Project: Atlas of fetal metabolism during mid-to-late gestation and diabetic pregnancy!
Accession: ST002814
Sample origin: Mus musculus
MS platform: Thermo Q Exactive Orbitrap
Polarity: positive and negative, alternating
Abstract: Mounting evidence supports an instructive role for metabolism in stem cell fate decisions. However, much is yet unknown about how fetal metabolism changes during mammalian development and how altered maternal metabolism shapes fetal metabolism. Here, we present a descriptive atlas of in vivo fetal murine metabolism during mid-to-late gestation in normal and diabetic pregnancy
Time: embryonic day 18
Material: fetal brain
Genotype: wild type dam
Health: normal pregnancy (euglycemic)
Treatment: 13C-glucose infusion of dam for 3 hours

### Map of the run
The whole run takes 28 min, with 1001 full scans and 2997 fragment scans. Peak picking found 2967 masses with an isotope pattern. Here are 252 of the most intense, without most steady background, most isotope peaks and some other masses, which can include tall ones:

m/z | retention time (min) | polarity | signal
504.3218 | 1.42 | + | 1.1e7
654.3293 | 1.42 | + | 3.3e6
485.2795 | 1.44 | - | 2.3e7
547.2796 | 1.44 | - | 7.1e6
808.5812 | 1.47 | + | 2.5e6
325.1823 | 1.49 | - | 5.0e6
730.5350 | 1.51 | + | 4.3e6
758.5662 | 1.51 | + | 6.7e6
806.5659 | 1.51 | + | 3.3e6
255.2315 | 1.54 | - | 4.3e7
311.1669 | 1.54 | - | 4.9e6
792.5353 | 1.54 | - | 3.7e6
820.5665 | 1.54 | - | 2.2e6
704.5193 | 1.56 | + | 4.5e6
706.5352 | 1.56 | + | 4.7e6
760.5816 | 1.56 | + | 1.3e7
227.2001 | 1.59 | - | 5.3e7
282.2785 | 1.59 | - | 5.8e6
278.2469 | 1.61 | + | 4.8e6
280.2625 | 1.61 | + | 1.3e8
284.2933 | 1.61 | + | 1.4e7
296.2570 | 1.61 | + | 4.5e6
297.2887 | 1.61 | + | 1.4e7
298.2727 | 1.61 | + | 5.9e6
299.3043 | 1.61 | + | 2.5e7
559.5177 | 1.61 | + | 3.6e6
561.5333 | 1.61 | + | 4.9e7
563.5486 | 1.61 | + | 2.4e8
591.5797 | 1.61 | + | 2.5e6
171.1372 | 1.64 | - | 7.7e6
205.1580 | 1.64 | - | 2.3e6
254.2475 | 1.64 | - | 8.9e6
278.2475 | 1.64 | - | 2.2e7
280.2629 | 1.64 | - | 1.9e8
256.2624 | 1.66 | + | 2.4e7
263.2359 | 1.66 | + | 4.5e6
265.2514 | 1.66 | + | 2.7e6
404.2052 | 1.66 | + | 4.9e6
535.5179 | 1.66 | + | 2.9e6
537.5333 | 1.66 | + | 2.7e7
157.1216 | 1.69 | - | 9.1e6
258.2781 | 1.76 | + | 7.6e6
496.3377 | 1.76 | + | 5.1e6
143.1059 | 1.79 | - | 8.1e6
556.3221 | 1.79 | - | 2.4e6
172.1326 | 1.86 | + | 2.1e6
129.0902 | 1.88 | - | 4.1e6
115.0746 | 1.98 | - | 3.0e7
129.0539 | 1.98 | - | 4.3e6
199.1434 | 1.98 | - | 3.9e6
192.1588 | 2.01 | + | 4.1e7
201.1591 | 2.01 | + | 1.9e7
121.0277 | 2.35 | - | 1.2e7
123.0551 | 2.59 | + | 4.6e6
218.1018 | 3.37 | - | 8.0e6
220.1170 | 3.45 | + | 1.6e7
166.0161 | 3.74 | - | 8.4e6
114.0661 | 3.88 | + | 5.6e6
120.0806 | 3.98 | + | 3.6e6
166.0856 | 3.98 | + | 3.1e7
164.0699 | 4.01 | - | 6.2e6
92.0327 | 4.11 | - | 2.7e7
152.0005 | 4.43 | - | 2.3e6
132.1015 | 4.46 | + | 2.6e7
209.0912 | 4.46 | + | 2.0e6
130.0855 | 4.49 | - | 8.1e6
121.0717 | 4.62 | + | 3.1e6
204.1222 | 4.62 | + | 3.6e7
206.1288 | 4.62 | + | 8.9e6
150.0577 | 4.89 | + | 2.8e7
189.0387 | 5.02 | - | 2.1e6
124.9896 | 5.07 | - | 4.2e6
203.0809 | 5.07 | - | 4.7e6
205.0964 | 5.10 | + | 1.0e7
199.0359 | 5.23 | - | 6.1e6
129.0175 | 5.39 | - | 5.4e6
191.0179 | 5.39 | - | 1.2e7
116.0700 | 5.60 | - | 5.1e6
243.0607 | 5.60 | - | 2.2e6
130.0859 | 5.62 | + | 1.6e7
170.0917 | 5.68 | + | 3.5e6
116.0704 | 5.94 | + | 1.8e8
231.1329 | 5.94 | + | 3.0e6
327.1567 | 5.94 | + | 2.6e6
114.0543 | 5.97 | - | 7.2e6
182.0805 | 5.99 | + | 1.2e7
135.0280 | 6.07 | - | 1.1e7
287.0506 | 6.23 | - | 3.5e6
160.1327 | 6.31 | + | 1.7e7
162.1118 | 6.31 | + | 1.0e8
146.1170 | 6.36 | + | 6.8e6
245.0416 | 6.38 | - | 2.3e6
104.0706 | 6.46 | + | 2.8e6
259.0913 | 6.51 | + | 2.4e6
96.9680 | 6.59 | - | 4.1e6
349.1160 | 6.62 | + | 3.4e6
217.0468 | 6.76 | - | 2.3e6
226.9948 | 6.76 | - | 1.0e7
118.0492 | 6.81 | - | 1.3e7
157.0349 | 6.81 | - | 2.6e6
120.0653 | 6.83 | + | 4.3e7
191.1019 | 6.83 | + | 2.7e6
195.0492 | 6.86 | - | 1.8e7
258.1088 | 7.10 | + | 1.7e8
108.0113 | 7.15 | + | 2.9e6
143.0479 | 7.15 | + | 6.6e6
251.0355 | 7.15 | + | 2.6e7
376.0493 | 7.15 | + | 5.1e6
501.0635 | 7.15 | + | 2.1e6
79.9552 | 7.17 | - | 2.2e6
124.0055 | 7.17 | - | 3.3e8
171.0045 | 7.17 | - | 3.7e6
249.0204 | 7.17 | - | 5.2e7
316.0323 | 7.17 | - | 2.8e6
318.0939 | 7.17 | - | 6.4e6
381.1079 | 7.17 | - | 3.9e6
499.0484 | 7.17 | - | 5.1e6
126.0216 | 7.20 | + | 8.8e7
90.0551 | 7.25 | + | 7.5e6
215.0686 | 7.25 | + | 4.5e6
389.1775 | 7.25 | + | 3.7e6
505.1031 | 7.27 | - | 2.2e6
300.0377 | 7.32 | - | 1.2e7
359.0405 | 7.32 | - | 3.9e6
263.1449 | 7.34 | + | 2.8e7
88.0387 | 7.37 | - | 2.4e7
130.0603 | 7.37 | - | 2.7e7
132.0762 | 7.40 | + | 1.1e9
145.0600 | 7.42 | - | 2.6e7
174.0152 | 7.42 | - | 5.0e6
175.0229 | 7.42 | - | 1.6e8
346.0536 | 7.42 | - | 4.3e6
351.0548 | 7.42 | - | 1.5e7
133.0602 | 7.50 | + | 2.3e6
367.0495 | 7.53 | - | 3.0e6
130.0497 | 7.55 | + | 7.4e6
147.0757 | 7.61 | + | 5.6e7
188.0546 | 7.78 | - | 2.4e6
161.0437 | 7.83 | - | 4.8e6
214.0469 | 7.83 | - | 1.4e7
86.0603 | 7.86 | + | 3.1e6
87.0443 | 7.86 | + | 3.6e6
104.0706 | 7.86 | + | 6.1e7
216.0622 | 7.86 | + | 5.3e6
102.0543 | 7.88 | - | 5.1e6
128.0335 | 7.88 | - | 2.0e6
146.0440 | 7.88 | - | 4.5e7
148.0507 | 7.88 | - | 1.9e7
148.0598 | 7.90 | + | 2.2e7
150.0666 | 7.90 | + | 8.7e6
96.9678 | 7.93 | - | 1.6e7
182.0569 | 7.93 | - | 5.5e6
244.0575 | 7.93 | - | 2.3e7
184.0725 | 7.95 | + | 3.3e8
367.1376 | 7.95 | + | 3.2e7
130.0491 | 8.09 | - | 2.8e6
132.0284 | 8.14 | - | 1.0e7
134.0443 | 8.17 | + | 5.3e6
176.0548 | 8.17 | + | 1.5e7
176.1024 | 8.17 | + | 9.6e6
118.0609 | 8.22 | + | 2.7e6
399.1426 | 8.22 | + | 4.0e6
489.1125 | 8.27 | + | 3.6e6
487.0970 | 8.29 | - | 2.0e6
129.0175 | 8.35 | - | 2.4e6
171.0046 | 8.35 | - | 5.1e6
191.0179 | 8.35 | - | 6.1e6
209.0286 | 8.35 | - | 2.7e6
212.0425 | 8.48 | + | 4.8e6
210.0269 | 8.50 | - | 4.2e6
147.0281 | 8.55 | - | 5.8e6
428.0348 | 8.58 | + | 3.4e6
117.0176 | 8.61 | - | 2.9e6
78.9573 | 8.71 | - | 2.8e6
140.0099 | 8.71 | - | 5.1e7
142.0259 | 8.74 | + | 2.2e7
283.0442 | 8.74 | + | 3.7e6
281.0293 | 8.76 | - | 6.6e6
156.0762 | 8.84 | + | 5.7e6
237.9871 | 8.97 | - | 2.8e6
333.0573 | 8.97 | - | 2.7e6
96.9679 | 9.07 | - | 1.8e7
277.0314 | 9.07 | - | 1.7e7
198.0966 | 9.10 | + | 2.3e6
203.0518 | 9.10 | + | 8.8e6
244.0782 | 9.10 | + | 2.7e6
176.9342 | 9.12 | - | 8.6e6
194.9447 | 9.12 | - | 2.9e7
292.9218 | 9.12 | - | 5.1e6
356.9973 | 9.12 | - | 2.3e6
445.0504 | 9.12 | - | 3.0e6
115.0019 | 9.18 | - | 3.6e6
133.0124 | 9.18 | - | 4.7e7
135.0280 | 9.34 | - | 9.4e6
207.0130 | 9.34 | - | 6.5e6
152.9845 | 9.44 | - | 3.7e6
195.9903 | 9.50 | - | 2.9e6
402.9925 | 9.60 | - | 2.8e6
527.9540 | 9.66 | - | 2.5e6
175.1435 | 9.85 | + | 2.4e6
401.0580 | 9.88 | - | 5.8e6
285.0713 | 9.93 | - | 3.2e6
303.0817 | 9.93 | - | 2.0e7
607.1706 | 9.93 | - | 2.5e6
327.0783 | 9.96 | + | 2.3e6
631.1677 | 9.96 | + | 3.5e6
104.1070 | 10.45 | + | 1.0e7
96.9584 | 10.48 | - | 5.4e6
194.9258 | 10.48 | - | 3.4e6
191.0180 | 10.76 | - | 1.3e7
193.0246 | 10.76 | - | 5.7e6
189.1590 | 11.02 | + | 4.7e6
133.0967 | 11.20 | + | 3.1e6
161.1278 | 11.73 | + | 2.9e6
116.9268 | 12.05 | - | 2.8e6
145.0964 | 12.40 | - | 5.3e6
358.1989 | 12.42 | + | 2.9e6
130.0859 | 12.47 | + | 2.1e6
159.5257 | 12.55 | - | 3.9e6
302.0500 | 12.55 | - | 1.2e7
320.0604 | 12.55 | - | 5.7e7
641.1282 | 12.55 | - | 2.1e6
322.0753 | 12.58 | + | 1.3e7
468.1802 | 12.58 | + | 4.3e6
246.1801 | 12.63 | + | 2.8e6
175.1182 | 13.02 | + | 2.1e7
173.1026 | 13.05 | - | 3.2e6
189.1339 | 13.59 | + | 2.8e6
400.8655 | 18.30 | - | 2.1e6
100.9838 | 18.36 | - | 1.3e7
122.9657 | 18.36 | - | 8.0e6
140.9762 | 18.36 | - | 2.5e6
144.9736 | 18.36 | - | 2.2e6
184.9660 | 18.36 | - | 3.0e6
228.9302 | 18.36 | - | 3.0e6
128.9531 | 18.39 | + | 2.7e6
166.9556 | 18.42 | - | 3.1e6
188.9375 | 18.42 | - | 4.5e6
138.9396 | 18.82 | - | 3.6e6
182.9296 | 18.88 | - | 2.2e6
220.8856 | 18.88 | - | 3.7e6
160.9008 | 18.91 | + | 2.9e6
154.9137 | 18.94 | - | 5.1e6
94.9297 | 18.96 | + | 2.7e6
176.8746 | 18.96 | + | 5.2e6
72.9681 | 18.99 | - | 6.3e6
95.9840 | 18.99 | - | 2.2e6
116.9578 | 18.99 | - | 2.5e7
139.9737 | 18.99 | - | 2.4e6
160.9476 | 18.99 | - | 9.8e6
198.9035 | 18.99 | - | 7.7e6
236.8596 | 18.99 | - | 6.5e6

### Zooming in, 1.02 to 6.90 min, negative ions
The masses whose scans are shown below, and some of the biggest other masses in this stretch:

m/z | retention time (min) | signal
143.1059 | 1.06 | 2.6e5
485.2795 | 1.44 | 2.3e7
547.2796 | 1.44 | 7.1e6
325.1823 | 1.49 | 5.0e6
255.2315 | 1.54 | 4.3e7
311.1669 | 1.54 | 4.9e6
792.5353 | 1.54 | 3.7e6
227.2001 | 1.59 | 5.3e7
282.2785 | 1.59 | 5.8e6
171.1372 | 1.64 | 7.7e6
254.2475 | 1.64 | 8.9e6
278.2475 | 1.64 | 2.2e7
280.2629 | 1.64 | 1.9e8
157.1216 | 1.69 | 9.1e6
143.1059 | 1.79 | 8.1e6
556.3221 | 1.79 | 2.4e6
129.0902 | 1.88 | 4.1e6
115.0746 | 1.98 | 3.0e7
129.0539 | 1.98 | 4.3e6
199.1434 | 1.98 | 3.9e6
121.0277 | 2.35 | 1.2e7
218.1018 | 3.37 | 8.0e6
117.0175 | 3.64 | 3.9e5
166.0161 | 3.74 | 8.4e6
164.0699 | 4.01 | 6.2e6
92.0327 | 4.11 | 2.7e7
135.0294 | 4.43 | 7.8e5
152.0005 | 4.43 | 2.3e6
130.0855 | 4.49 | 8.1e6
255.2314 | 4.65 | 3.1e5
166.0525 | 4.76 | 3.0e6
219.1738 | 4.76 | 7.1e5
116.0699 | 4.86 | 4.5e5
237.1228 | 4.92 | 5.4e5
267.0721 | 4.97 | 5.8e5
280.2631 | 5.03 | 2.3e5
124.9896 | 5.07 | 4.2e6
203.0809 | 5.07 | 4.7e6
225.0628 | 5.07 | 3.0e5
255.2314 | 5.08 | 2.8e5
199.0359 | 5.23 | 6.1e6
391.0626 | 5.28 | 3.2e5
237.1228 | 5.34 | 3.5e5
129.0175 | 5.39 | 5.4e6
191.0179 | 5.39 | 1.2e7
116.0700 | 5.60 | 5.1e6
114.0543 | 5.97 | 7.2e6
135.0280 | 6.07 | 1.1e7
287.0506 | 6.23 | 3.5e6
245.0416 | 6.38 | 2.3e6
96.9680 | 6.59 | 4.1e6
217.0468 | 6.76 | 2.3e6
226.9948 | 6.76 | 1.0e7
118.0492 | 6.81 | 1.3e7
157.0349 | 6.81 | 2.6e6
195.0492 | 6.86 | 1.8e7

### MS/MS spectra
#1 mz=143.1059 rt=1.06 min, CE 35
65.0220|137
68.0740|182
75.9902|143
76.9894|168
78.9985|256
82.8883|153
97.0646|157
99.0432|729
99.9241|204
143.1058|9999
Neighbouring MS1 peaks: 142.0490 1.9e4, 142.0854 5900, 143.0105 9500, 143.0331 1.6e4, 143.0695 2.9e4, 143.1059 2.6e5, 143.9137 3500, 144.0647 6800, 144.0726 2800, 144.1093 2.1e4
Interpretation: Precursor loses C2H6O to 97.0646, C2H5NO2 to 68.0740.

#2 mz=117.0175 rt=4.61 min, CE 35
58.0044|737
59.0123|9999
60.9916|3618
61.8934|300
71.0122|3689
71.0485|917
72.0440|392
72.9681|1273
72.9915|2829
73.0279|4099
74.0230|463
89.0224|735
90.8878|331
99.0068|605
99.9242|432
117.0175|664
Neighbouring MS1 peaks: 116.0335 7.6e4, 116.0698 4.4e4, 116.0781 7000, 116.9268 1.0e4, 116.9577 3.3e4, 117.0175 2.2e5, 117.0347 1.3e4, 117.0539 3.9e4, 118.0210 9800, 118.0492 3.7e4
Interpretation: Precursor loses CO2 to 73.0279, CH2O2 to 71.0122.

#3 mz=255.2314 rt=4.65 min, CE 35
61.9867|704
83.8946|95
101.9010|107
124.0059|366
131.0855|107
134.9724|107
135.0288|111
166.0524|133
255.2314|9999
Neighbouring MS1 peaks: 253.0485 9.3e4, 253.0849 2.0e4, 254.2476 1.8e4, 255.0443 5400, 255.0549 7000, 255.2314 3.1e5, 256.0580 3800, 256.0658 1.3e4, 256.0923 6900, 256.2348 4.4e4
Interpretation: Tentative composition C16H31O2-.

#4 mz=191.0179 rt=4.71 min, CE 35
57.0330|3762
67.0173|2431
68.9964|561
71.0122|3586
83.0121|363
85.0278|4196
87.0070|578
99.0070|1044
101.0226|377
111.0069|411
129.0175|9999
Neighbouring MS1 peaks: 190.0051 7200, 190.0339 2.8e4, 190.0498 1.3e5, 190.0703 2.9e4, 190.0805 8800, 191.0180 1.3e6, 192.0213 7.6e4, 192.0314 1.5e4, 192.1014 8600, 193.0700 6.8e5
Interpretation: Composition C6H7O7-; not identified further. Some main peaks are unassigned, so the spectrum may be mixed.

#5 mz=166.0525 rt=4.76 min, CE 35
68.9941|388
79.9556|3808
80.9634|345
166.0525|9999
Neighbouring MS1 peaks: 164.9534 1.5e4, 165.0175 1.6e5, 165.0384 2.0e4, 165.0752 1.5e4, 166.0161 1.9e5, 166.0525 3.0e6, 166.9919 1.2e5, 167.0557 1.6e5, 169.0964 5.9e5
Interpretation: Reads as inorganic or metal-containing ion. This scan alone may not settle the call. (p = 0.78)

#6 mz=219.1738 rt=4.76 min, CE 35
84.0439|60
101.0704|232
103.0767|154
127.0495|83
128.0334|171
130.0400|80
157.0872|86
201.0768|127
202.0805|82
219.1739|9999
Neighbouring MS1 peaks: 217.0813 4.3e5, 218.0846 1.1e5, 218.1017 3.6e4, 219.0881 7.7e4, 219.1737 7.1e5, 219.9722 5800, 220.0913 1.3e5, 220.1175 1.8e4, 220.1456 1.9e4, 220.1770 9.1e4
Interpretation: Tentative composition C15H23O-. This scan alone may not settle the call.

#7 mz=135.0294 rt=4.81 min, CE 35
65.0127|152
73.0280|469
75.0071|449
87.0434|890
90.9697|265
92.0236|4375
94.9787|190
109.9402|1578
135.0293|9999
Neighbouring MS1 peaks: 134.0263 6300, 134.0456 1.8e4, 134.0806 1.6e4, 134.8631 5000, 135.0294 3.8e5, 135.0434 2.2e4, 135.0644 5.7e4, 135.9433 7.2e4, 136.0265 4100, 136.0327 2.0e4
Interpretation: Tentative composition C4H7O5-. This ion alone may not settle the call.

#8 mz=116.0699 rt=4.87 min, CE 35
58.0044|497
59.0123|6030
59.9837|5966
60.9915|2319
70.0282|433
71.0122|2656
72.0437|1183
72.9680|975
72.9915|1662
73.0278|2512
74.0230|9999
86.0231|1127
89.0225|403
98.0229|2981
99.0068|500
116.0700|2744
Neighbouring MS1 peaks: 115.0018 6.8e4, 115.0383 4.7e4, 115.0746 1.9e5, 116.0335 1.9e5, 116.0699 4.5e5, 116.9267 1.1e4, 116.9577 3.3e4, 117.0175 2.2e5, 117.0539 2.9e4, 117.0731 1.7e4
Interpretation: Precursor loses C3H6 to 74.0230, C2H7N to 71.0122.

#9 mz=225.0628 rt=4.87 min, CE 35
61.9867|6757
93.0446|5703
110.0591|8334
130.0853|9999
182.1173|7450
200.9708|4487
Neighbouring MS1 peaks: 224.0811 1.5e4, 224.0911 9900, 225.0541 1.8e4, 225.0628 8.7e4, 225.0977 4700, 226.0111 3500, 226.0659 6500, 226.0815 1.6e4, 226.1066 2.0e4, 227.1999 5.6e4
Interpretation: Composition C11H10N2NaO2-; not identified further. This ion alone may not settle the call. Some main peaks are unassigned, so the spectrum may be mixed.

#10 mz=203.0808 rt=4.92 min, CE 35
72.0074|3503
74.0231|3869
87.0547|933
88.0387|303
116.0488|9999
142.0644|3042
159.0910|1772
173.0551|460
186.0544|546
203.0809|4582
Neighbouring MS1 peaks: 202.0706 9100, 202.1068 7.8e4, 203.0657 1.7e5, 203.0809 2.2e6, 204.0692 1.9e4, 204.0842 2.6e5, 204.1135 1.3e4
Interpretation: Precursor loses CO2 to 159.0910. Tentative composition C11H11N2O2-. The call may need more than this one scan. Some main peaks are unassigned, so the spectrum may be mixed.

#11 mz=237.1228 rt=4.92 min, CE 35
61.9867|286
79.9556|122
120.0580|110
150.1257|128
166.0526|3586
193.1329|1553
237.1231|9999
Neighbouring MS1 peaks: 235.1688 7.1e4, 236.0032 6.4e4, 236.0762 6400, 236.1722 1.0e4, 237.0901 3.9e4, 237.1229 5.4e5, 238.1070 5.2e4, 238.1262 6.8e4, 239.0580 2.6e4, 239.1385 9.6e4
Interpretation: Precursor loses CO2 to 193.1329. Tentative composition C12H17N2O3-.

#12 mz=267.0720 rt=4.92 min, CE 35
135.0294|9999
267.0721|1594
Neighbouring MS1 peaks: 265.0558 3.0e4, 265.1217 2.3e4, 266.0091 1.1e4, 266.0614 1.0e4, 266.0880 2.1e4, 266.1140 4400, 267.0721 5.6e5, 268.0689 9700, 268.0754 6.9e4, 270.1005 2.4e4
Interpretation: Likely formula C10H12N4O5 ([M-H]-, ion C10H11N4O5-). This scan alone may not settle the call. (p = 0.74).
Candidates for C10H12N4O5 [M-H]-, with the chance of each: 29% Inosine, O=c1nc[nH]c2c1ncn2C1OC(CO)C(O)C1O | 11% Allopurinol riboside, OCC1OC(n2ncc3c(O)ncnc32)C(O)C1O | 60% something else

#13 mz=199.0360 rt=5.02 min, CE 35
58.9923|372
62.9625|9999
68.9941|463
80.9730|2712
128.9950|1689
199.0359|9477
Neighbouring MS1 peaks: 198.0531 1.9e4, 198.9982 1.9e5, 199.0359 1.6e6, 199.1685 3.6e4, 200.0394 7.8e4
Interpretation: Tentative composition C5H12O6P-. Some main peaks are unassigned, so the spectrum may be mixed.

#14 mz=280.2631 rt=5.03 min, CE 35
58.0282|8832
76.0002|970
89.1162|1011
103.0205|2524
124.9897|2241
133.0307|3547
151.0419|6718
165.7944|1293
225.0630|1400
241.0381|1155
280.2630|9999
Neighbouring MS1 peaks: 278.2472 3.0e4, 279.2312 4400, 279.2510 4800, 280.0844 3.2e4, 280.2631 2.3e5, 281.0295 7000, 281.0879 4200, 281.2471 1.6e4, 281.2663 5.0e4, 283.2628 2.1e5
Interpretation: Tentative composition C18H34NO-. This scan alone may not settle the call. Some main peaks are unassigned, so the spectrum may be mixed.

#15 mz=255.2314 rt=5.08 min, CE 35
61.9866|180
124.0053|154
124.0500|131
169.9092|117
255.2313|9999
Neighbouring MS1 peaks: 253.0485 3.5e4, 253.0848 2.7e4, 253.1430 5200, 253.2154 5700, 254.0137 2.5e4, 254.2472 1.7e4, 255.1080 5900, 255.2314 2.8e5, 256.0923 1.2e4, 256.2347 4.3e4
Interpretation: Tentative composition C16H31O2-.

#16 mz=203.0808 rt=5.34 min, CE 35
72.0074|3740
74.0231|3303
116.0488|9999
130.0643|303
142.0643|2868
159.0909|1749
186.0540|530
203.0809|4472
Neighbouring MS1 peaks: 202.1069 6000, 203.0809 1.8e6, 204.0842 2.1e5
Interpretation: Precursor loses CO2 to 159.0909. Tentative composition C11H11N2O2-. The call may need more than this one scan. Some main peaks are unassigned, so the spectrum may be mixed.

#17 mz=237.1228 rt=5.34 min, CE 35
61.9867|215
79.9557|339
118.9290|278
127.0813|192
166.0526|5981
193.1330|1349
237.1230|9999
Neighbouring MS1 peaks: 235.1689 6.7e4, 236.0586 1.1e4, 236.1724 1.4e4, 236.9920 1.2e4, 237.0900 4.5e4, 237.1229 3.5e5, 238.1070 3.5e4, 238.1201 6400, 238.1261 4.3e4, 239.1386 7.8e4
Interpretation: Precursor loses CO2 to 193.1330. Tentative composition C12H17N2O3-. This scan alone may not settle the call.

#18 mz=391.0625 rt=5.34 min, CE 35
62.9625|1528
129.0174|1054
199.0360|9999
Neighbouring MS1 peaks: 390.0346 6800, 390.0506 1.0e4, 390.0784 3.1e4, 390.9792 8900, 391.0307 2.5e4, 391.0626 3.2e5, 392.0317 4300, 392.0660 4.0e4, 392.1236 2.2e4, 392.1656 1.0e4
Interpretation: Formula candidates: C12H16N4O9P-, score 0.09.

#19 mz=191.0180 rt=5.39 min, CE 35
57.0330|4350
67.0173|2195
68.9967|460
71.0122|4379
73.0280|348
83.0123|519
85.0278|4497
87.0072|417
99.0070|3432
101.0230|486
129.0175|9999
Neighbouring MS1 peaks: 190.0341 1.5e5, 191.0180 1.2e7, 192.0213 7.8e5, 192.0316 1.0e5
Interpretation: Composition C6H7O7-; not identified further. Some main peaks are unassigned, so the spectrum may be mixed.

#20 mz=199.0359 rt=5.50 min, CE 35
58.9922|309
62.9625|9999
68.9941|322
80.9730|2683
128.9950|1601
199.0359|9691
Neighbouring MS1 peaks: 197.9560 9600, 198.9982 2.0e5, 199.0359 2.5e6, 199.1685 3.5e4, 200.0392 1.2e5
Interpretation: Tentative composition C5H12O6P-. Some main peaks are unassigned, so the spectrum may be mixed.

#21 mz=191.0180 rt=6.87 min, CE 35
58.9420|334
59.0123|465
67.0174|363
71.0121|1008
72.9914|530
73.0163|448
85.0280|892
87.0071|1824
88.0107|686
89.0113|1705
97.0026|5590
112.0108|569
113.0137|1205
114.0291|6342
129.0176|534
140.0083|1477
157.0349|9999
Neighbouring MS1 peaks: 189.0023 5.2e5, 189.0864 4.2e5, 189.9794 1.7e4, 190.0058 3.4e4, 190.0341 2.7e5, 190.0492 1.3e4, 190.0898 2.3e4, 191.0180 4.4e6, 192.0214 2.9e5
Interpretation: Composition C6H7O7-; not identified further. This scan alone may not settle the call. Some main peaks are unassigned, so the spectrum may be mixed.

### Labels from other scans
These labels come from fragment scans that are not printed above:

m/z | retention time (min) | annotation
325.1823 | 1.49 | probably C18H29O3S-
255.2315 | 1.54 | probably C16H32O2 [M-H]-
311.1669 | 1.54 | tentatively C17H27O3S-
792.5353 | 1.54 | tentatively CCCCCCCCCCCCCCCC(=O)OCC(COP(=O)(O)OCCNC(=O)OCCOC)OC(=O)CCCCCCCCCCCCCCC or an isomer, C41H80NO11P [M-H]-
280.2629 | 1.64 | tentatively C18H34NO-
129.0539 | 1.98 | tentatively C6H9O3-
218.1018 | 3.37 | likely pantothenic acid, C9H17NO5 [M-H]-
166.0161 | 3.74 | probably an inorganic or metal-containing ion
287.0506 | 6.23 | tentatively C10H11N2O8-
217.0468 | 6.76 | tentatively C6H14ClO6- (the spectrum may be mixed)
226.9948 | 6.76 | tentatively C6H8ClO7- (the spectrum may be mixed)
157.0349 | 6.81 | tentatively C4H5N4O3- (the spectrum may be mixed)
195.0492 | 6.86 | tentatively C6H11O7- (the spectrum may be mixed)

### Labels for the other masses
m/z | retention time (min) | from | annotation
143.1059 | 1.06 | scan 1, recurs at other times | unassigned (perhaps background, or a peak's tail)
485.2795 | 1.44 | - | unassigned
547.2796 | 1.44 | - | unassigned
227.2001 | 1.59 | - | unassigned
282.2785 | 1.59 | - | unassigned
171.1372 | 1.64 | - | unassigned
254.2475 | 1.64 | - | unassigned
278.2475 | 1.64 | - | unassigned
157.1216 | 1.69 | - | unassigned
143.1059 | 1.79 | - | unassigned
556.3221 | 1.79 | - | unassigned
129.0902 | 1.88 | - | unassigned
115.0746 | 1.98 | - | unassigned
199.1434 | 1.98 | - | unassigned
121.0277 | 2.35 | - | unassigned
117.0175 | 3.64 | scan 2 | unassigned
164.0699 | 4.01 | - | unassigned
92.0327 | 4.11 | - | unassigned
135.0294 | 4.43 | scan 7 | tentatively C4H7O5-
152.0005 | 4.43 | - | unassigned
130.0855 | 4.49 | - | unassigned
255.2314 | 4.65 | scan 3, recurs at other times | tentatively C16H31O2- (perhaps background, or a peak's tail)
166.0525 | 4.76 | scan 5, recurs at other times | probably an inorganic or metal-containing ion (perhaps background, or a peak's tail)
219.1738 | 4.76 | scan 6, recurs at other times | tentatively C15H23O- (perhaps background, or a peak's tail)
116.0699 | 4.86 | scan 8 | unassigned
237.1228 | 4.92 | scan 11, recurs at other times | tentatively C12H17N2O3- (perhaps background, or a peak's tail)
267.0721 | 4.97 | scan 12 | probably C10H12N4O5 [M-H]-
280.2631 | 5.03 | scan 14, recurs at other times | tentatively C18H34NO- (the spectrum may be mixed) (perhaps background, or a peak's tail)
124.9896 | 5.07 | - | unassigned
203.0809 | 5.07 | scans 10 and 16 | tentatively C11H11N2O2- (the spectrum may be mixed)
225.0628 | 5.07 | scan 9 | probably C11H10N2NaO2- (the spectrum may be mixed)
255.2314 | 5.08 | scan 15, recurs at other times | tentatively C16H31O2- (perhaps background, or a peak's tail)
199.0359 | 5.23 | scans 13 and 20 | tentatively C5H12O6P- (the spectrum may be mixed)
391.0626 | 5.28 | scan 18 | unassigned
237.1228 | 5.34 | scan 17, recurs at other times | tentatively C12H17N2O3- (perhaps background, or a peak's tail)
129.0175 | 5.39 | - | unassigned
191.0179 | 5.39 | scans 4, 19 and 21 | probably C6H7O7- (the spectrum may be mixed)
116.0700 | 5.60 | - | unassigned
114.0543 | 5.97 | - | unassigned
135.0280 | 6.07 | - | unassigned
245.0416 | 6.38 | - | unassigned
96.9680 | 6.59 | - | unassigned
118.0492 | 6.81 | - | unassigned